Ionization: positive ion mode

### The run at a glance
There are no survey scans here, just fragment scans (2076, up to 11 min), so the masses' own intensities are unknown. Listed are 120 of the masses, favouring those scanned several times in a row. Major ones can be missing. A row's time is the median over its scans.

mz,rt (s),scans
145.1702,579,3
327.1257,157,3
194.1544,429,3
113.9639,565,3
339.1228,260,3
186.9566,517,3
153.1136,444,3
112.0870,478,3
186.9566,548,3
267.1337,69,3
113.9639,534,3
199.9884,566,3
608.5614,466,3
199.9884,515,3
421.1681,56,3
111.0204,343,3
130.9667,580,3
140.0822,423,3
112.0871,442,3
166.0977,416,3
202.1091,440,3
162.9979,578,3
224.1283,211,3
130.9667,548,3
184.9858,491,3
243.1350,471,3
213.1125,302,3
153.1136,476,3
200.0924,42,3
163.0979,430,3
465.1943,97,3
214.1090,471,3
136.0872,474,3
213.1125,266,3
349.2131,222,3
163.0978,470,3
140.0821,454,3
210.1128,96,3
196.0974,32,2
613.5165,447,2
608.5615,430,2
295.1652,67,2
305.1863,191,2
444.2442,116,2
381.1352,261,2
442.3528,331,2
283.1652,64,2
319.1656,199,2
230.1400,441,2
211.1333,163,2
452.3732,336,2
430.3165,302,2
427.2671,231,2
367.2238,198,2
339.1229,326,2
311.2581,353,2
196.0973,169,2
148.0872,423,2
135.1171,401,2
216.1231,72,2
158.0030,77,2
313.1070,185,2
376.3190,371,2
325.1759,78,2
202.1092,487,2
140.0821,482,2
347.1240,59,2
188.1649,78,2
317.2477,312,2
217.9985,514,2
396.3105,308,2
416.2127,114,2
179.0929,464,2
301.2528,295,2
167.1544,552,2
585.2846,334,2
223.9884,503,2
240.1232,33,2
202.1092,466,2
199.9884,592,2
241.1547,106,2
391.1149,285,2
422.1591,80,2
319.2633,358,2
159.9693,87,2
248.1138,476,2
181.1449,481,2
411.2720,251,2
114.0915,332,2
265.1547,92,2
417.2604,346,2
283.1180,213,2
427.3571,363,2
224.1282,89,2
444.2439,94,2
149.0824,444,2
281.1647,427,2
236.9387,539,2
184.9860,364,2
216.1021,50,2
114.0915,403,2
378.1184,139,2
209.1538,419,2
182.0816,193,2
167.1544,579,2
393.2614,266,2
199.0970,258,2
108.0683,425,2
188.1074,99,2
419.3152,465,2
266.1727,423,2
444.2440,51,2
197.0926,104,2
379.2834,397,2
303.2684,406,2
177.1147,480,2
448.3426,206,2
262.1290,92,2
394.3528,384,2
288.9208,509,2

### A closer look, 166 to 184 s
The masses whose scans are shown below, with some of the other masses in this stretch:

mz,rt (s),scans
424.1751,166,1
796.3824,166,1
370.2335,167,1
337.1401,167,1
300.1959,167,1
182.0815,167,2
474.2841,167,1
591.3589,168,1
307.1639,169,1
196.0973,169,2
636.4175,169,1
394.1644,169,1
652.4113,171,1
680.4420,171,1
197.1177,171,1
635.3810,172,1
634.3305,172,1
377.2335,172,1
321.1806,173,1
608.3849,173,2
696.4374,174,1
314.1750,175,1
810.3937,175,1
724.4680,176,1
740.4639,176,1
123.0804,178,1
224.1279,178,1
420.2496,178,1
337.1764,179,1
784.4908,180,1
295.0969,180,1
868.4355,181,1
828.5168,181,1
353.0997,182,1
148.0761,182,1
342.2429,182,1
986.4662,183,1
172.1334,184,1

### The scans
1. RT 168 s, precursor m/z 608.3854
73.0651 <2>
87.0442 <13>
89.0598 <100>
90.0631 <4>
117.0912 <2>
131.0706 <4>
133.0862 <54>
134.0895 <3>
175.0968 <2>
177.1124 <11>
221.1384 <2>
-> [M+NH4]+ of C26H54O14. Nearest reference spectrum HO-PEG13-OH, OCCOCCOCCOCCOCCOCCOCCOCCOCCOCCOCCOCCOCCO; the fit is partial, so an isomer is as likely.
Peak formulas, by exact mass:
  m/z 73.0651 C4H9O+
  m/z 87.0442 C4H7O2+
  m/z 89.0598 C4H9O2+
  m/z 117.0912 C6H13O2+
  m/z 133.0862 C6H13O3+
  m/z 177.1124 C8H17O4+
  m/z 221.1384 C10H21O5+

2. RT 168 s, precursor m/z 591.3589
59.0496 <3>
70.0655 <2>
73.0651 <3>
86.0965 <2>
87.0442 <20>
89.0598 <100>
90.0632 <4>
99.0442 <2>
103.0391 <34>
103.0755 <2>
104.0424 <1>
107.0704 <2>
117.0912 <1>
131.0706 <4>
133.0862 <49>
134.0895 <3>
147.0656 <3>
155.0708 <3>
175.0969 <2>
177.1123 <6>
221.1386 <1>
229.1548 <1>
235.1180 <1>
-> Appears at about the same time as scan 1, and together they fit one molecule, C26H54O14, as [M+NH4]+ there and [M+H]+ here. Tentative: HO-PEG13-OH (C26H54O14, [M+H]+), OCCOCCOCCOCCOCCOCCOCCOCCOCCOCCOCCOCCOCCO, or a close isomer.
Peak formulas, by exact mass:
  m/z 87.0442 C4H7O2+
  m/z 89.0598 C4H9O2+
  m/z 117.0912 C6H13O2+
  m/z 131.0706 C6H11O3+
  m/z 133.0862 C6H13O3+
  m/z 175.0969 C8H15O4+
  m/z 177.1123 C8H17O4+
  m/z 221.1386 C10H21O5+

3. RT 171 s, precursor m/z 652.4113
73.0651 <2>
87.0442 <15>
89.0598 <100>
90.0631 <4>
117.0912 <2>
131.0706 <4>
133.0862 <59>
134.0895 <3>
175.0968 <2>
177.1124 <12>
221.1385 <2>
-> Formula C28H58O15, ion [M+NH4]+. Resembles HO-PEG14-OH (OCCOCCOCCOCCOCCOCCOCCOCCOCCOCCOCCOCCOCCOCCO) but not peak for peak; possibly an isomer.
Peak formulas, by exact mass:
  m/z 73.0651 C4H9O+
  m/z 87.0442 C4H7O2+
  m/z 89.0598 C4H9O2+
  m/z 117.0912 C6H13O2+
  m/z 131.0706 C6H11O3+
  m/z 133.0862 C6H13O3+
  m/z 175.0968 C8H15O4+
  m/z 177.1124 C8H17O4+
  m/z 221.1385 C10H21O5+

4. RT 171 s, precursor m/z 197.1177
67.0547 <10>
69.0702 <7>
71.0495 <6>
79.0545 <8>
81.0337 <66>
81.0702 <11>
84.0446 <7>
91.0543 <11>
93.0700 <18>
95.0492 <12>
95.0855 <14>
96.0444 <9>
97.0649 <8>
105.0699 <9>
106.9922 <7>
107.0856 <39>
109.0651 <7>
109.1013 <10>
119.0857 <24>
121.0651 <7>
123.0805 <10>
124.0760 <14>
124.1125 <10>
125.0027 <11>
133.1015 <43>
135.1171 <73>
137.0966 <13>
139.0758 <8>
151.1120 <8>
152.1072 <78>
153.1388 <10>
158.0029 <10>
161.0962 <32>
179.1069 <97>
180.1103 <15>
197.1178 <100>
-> Ion formula C11H17O3+; adduct and structure open.
Peak formulas, by exact mass:
  m/z 67.0547 C5H7+
  m/z 69.0702 C5H9+
  m/z 71.0495 C4H7O+
  m/z 79.0545 C6H7+
  m/z 81.0337 C5H5O+
  m/z 81.0702 C6H9+
  m/z 91.0543 C7H7+
  m/z 93.0700 C7H9+
  m/z 95.0492 C6H7O+
  m/z 95.0855 C7H11+
  m/z 97.0649 C6H9O+
  m/z 105.0699 C8H9+
  m/z 107.0856 C8H11+
  m/z 109.0651 C7H9O+
  m/z 109.1013 C8H13+
  m/z 119.0857 C9H11+
  m/z 121.0651 C8H9O+
  m/z 123.0805 C8H11O+
  m/z 133.1015 C10H13+
  m/z 135.1171 C10H15+
  m/z 137.0966 C9H13O+
  m/z 139.0758 C8H11O2+
  m/z 151.1120 C10H15O+
  m/z 161.0962 C11H13O+
  m/z 179.1069 C11H15O2+
  m/z 197.1178 C11H17O3+ (precursor)
Ranked candidates for C11H16O3 [M+H]+:
  Loliolide, CC1(C)CC(O)CC2(C)OC(=O)C=C12 (0.19)
  other (0.81)

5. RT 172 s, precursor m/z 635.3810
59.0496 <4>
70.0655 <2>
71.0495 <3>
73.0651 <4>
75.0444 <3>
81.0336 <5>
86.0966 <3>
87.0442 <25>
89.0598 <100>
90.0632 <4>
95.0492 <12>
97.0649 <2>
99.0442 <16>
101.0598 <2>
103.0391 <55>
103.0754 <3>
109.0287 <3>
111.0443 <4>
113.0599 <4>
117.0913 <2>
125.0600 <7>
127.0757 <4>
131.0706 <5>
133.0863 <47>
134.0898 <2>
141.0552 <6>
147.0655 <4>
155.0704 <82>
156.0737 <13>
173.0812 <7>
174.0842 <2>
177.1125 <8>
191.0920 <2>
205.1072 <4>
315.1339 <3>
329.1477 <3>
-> By mass alone: 173.0812 C8H13O4+, 155.0704 C8H11O3+, 141.0552 C7H9O3+, 133.0863 C6H13O3+, 125.0600 C7H9O2+, 103.0391 C4H7O3+, 99.0442 C5H7O2+, 95.0492 C6H7O+, 89.0598 C4H9O2+, 87.0442 C4H7O2+. Commonly read as 133.0863 (polyethylene glycol unit), 89.0598 (polyethylene glycol unit), though other structures fit. Formula candidates: C35H55O10+, score 0.22. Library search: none.

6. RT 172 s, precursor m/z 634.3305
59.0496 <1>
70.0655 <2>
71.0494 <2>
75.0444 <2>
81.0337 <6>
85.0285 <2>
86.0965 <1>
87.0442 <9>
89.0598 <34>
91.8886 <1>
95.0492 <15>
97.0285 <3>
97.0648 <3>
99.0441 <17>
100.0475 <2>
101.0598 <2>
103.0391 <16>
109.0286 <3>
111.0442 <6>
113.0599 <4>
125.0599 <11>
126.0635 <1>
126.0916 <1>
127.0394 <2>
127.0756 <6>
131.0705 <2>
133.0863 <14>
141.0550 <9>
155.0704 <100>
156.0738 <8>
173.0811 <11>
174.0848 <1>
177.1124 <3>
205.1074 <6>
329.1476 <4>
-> Ion C26H52NO16+, likely [M+NH4]+ of C26H48O16; structure open. Likely class: Organooxygen compounds.
Peak formulas, by exact mass:
  m/z 81.0337 C5H5O+
  m/z 87.0442 C4H7O2+
  m/z 89.0598 C4H9O2+
  m/z 95.0492 C6H7O+
  m/z 99.0441 C5H7O2+
  m/z 103.0391 C4H7O3+
  m/z 111.0442 C6H7O2+
  m/z 125.0599 C7H9O2+
  m/z 127.0756 C7H11O2+
  m/z 133.0863 C6H13O3+
  m/z 141.0550 C7H9O3+
  m/z 155.0704 C8H11O3+
  m/z 173.0811 C8H13O4+
  m/z 205.1074 C9H17O5+
Ranked candidates for C26H48O16 [M+NH4]+:
  COCC1OC(OC2C(COC)OC(OC3C(CO)OC(O)C(OC)C3OC)C(OC)C2OC)C(OC)C(OC)C1O (in silico) (0.07)
  COCC1OC(OC2C(COC)OC(OC3C(COC)OC(O)C(OC)C3OC)C(OC)C2OC)C(O)C(OC)C1O (in silico) (0.04)
  other (0.89)

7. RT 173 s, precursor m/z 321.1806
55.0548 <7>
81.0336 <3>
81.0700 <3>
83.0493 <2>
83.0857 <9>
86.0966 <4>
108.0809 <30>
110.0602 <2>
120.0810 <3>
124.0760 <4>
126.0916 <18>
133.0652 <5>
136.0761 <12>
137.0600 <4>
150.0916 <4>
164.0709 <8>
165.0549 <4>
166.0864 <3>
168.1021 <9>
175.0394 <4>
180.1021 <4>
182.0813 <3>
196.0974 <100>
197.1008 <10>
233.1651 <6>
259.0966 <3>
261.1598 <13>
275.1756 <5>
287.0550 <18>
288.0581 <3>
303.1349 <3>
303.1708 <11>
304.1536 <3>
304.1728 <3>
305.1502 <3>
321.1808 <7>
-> Best ion formula, uncertain: C17H25N2O4+.
Peak formulas, by exact mass:
  m/z 55.0548 C4H7+
  m/z 83.0857 C6H11+
  m/z 86.0966 C5H12N+
  m/z 108.0809 C7H10N+
  m/z 124.0760 C7H10NO+
  m/z 126.0916 C7H12NO+
  m/z 133.0652 C9H9O+
  m/z 136.0761 C8H10NO+
  m/z 150.0916 C9H12NO+
  m/z 164.0709 C9H10NO2+
  m/z 168.1021 C9H14NO2+
  m/z 180.1021 C10H14NO2+
  m/z 196.0974 C10H14NO3+
  m/z 233.1651 C14H21N2O+
  m/z 261.1598 C15H21N2O2+
  m/z 275.1756 C16H23N2O2+
  m/z 303.1708 C17H23N2O3+
  m/z 321.1808 C17H25N2O4+ (precursor)

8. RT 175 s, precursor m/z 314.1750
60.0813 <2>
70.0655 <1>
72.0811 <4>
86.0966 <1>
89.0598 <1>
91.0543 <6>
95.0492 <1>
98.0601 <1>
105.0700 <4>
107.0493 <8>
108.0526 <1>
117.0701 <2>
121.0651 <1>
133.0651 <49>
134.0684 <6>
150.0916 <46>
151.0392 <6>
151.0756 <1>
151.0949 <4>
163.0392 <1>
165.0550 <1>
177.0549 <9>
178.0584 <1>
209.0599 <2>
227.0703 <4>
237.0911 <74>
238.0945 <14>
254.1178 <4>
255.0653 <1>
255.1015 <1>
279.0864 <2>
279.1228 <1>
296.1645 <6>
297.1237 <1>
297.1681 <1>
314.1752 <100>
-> Ion formula C19H24NO3+; adduct and structure open. Likely class: Benzene and substituted derivatives.
Peak formulas, by exact mass:
  m/z 72.0811 C4H10N+
  m/z 91.0543 C7H7+
  m/z 105.0700 C8H9+
  m/z 107.0493 C7H7O+
  m/z 133.0651 C9H9O+
  m/z 150.0916 C9H12NO+
  m/z 151.0392 C8H7O3+
  m/z 177.0549 C10H9O3+
  m/z 227.0703 C14H11O3+
  m/z 237.0911 C16H13O2+
  m/z 254.1178 C16H16NO2+
  m/z 296.1645 C19H22NO2+
  m/z 314.1752 C19H24NO3+ (precursor)

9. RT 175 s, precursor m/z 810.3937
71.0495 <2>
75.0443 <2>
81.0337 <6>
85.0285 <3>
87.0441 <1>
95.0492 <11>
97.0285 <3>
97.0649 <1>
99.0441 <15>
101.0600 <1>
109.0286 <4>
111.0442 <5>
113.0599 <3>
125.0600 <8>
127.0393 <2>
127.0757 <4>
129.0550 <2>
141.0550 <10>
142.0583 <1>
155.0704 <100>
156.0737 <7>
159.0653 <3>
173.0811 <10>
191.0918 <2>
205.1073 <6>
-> Best ion formula, uncertain: C33H64NO21+.
Peak formulas, by exact mass:
  m/z 81.0337 C5H5O+
  m/z 95.0492 C6H7O+
  m/z 99.0441 C5H7O2+
  m/z 111.0442 C6H7O2+
  m/z 125.0600 C7H9O2+
  m/z 127.0757 C7H11O2+
  m/z 141.0550 C7H9O3+
  m/z 155.0704 C8H11O3+
  m/z 173.0811 C8H13O4+
  m/z 205.1073 C9H17O5+

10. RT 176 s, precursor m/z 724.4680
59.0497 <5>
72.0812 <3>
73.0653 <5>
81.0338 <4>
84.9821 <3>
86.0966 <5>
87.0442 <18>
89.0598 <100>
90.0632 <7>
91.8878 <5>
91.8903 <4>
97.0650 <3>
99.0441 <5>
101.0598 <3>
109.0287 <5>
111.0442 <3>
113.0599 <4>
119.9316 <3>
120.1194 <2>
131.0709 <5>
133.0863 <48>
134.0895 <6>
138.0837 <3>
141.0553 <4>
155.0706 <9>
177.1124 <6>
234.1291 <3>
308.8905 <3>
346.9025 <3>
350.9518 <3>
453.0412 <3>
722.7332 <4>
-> Best ion formula, uncertain: C32H70NO16+.
Peak formulas, by exact mass:
  m/z 59.0497 C3H7O+
  m/z 73.0653 C4H9O+
  m/z 81.0338 C5H5O+
  m/z 87.0442 C4H7O2+
  m/z 89.0598 C4H9O2+
  m/z 99.0441 C5H7O2+
  m/z 109.0287 C6H5O2+
  m/z 113.0599 C6H9O2+
  m/z 131.0709 C6H11O3+
  m/z 133.0863 C6H13O3+
  m/z 141.0553 C7H9O3+
  m/z 155.0706 C8H11O3+
  m/z 177.1124 C8H17O4+
Ranked candidates for C32H66O16 [M+NH4]+:
  OCCOCCOCCOCCOCCOCCOCCOCCCCOCCOCCOCCOCCOCCOCCOCCO (in silico) (0.11)
  CCOCCOCCOCCOCCOCCOCCOCCOCCOCCOCCOCCOCCOCCOCCOCCO (0.04)
  other (0.85)

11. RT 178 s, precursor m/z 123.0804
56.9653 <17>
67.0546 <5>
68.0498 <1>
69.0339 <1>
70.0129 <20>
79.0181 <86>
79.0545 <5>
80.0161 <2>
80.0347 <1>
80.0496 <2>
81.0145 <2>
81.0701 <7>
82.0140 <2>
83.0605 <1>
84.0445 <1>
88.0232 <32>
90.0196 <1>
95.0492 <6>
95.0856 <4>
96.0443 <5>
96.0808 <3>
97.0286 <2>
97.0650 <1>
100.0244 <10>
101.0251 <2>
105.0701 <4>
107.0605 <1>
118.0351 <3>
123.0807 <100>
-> Ion C8H11O+, likely [M+H]+ of C8H10O; structure open.
Peak formulas, by exact mass:
  m/z 67.0546 C5H7+
  m/z 79.0181 C5H3O+
  m/z 79.0545 C6H7+
  m/z 81.0701 C6H9+
  m/z 95.0492 C6H7O+
  m/z 95.0856 C7H11+
  m/z 105.0701 C8H9+
  m/z 123.0807 C8H11O+ (precursor)

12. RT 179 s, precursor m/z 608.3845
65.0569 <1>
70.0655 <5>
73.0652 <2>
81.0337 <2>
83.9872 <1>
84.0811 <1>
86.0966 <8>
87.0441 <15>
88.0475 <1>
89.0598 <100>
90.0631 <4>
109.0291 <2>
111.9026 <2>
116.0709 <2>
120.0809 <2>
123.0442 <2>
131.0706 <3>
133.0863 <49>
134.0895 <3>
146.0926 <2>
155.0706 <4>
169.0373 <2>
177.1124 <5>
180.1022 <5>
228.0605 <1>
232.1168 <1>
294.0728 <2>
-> Ion formula C26H58NO14+; adduct and structure open. Likely class: Organooxygen compounds.
Peak formulas, by exact mass:
  m/z 87.0441 C4H7O2+
  m/z 89.0598 C4H9O2+
  m/z 133.0863 C6H13O3+
  m/z 177.1124 C8H17O4+
  m/z 180.1022 C10H14NO2+

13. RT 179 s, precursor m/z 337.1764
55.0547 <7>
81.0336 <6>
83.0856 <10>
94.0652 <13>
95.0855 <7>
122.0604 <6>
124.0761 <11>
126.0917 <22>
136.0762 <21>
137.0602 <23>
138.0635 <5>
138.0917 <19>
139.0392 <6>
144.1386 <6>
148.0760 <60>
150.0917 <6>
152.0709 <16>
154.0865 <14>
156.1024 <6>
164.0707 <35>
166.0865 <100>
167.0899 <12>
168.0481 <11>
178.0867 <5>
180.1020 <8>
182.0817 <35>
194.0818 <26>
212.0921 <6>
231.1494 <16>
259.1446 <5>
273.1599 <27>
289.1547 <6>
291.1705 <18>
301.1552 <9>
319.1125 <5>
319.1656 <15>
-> Ion C17H25N2O5+, likely [M+H]+ of C17H24N2O5; structure open.
Peak formulas, by exact mass:
  m/z 55.0547 C4H7+
  m/z 81.0336 C5H5O+
  m/z 83.0856 C6H11+
  m/z 94.0652 C6H8N+
  m/z 95.0855 C7H11+
  m/z 122.0604 C7H8NO+
  m/z 124.0761 C7H10NO+
  m/z 126.0917 C7H12NO+
  m/z 136.0762 C8H10NO+
  m/z 137.0602 C8H9O2+
  m/z 138.0917 C8H12NO+
  m/z 139.0392 C7H7O3+
  m/z 144.1386 C8H18NO+
  m/z 148.0760 C9H10NO+
  m/z 150.0917 C9H12NO+
  m/z 152.0709 C8H10NO2+
  m/z 154.0865 C8H12NO2+
  m/z 156.1024 C8H14NO2+
  m/z 164.0707 C9H10NO2+
  m/z 166.0865 C9H12NO2+
  m/z 178.0867 C10H12NO2+
  m/z 180.1020 C10H14NO2+
  m/z 182.0817 C9H12NO3+
  m/z 194.0818 C10H12NO3+
  m/z 212.0921 C10H14NO4+
  m/z 231.1494 C14H19N2O+
  m/z 259.1446 C15H19N2O2+
  m/z 273.1599 C16H21N2O2+
  m/z 289.1547 C16H21N2O3+
  m/z 291.1705 C16H23N2O3+
  m/z 301.1552 C17H21N2O3+
  m/z 319.1656 C17H23N2O4+

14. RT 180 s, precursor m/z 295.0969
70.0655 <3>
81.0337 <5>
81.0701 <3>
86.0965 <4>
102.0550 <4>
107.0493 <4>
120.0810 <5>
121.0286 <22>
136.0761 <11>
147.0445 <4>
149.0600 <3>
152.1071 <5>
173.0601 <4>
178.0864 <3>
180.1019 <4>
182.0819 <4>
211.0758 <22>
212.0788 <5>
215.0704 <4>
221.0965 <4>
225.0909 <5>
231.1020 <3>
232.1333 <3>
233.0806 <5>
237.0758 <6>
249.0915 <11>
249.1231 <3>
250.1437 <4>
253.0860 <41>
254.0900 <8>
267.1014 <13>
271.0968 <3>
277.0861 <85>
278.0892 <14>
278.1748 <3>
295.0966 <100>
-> Ion formula C18H15O4+; adduct and structure open.
Peak formulas, by exact mass:
  m/z 81.0337 C5H5O+
  m/z 81.0701 C6H9+
  m/z 107.0493 C7H7O+
  m/z 121.0286 C7H5O2+
  m/z 147.0445 C9H7O2+
  m/z 173.0601 C11H9O2+
  m/z 211.0758 C14H11O2+
  m/z 215.0704 C13H11O3+
  m/z 221.0965 C16H13O+
  m/z 225.0909 C15H13O2+
  m/z 249.0915 C17H13O2+
  m/z 253.0860 C16H13O3+
  m/z 267.1014 C17H15O3+
  m/z 277.0861 C18H13O3+
  m/z 295.0966 C18H15O4+ (precursor)

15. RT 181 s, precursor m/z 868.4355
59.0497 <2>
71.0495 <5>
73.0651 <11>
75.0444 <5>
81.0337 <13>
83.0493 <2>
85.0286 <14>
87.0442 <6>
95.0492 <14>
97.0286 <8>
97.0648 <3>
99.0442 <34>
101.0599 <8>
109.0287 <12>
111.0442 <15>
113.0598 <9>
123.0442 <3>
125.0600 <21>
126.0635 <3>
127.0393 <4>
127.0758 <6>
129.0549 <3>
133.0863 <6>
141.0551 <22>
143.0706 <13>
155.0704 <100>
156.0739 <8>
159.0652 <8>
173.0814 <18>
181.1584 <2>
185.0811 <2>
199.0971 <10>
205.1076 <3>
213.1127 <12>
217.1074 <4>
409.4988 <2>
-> By mass alone: 173.0814 C8H13O4+, 159.0652 C7H11O4+, 155.0704 C8H11O3+, 143.0706 C7H11O3+, 141.0551 C7H9O3+, 133.0863 C6H13O3+, 127.0758 C7H11O2+, 125.0600 C7H9O2+, 113.0598 C6H9O2+, 111.0442 C6H7O2+, 109.0287 C6H5O2+, 101.0599 C5H9O2+, 99.0442 C5H7O2+, 97.0286 C5H5O2+, 95.0492 C6H7O+, 87.0442 C4H7O2+, 85.0286 C4H5O2+, 81.0337 C5H5O+, 75.0444 C3H7O2+, 73.0651 C4H9O+, 71.0495 C4H7O+. Formula: undetermined. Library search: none.

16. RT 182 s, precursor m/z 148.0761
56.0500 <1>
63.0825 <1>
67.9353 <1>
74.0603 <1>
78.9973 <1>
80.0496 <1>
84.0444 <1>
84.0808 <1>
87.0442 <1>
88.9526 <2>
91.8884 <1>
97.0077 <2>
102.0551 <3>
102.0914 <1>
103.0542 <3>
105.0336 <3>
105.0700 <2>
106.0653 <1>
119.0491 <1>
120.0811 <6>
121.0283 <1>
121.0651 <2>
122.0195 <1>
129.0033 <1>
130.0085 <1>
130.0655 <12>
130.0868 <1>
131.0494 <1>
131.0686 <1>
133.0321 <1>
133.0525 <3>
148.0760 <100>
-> Ion C9H10NO+, likely [M+H]+ of C9H9NO; structure open.
Peak formulas, by exact mass:
  m/z 56.0500 C3H6N+
  m/z 80.0496 C5H6N+
  m/z 84.0444 C4H6NO+
  m/z 103.0542 C8H7+
  m/z 105.0336 C7H5O+
  m/z 105.0700 C8H9+
  m/z 106.0653 C7H8N+
  m/z 119.0491 C8H7O+
  m/z 120.0811 C8H10N+
  m/z 121.0651 C8H9O+
  m/z 130.0655 C9H8N+
  m/z 131.0494 C9H7O+
  m/z 133.0525 C8H7NO+•
  m/z 148.0760 C9H10NO+ (precursor)
Ranked candidates for C9H9NO [M+H]+:
  3-methyl-2-oxindole, CC1C(O)=Nc2ccccc21 (0.12)
  other (0.88)

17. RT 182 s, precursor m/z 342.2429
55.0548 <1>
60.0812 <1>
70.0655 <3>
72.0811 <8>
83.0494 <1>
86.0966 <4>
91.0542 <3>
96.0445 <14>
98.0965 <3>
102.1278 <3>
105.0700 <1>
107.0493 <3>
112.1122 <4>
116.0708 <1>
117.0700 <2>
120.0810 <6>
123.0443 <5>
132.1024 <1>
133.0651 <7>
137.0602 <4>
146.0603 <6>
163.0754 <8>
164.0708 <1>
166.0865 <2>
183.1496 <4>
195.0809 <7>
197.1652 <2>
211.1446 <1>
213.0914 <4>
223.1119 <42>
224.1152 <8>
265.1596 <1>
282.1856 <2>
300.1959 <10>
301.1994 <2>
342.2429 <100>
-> Level 3: C22H31NO2 | [M+H]+ | Desfesoterodine or isomer | CC(C)N(CCC(c1ccccc1)c1cc(CO)ccc1O)C(C)C. Compound class: Benzenoids > Benzene and substituted derivatives.
Peak formulas, by exact mass:
  m/z 60.0812 C3H10N+
  m/z 70.0655 C4H8N+
  m/z 72.0811 C4H10N+
  m/z 86.0966 C5H12N+
  m/z 91.0542 C7H7+
  m/z 102.1278 C6H16N+
  m/z 105.0700 C8H9+
  m/z 107.0493 C7H7O+
  m/z 117.0700 C9H9+
  m/z 133.0651 C9H9O+
  m/z 137.0602 C8H9O2+
  m/z 163.0754 C10H11O2+
  m/z 213.0914 C14H13O2+
  m/z 265.1596 C19H21O+
  m/z 282.1856 C19H24NO+
  m/z 300.1959 C19H26NO2+
  m/z 342.2429 C22H32NO2+ (precursor)

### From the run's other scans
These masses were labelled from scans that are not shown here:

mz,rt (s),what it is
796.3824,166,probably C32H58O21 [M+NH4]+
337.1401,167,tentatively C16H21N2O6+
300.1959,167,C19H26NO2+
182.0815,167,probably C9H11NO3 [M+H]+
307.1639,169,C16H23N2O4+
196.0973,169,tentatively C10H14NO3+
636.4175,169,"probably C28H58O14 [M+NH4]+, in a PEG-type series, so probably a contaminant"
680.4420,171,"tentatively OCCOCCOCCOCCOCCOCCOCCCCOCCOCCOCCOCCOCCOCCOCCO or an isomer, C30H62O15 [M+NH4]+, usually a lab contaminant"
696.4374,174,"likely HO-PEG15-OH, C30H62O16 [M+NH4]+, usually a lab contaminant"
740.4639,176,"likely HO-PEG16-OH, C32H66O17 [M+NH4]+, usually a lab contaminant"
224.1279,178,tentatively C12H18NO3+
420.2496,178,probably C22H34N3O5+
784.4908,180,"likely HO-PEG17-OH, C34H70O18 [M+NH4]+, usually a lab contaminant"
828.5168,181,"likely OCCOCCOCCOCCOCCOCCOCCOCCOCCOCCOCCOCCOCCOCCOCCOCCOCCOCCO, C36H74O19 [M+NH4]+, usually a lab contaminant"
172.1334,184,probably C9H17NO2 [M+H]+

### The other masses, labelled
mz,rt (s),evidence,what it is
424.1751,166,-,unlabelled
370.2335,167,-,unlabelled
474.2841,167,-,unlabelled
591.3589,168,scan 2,"tentatively HO-PEG13-OH or an isomer, C26H54O14 [M+H]+, usually a lab contaminant"
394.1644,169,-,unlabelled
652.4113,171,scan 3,"tentatively HO-PEG14-OH or an isomer, C28H58O15 [M+NH4]+, usually a lab contaminant"
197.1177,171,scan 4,C11H17O3+
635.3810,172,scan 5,unlabelled
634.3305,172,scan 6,probably C26H48O16 [M+NH4]+
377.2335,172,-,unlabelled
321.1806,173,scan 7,tentatively C17H25N2O4+
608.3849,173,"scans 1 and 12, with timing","probably [M+NH4]+ of the molecule that gives 591.3589 (tentatively HO-PEG13-OH or an isomer), usually a lab contaminant"
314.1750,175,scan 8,C19H24NO3+
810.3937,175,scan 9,tentatively C33H64NO21+
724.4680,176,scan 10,"tentatively C32H70NO16+, in a PEG-type series, so probably a contaminant"
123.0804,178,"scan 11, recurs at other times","probably C8H10O [M+H]+ (perhaps background, or a peak's tail)"
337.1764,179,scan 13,probably C17H24N2O5 [M+H]+
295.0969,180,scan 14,C18H15O4+
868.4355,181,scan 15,unlabelled
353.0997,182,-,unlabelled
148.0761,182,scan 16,probably C9H9NO [M+H]+
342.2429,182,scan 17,"tentatively Desfesoterodine or an isomer, C22H31NO2 [M+H]+"
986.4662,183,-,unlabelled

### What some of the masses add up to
- At 168 s, 2 masses probably come from one molecule, tentatively HO-PEG13-OH or an isomer (C26H54O14), usually a lab contaminant: 591.3589 [M+H]+ and 608.3849 [M+NH4]+.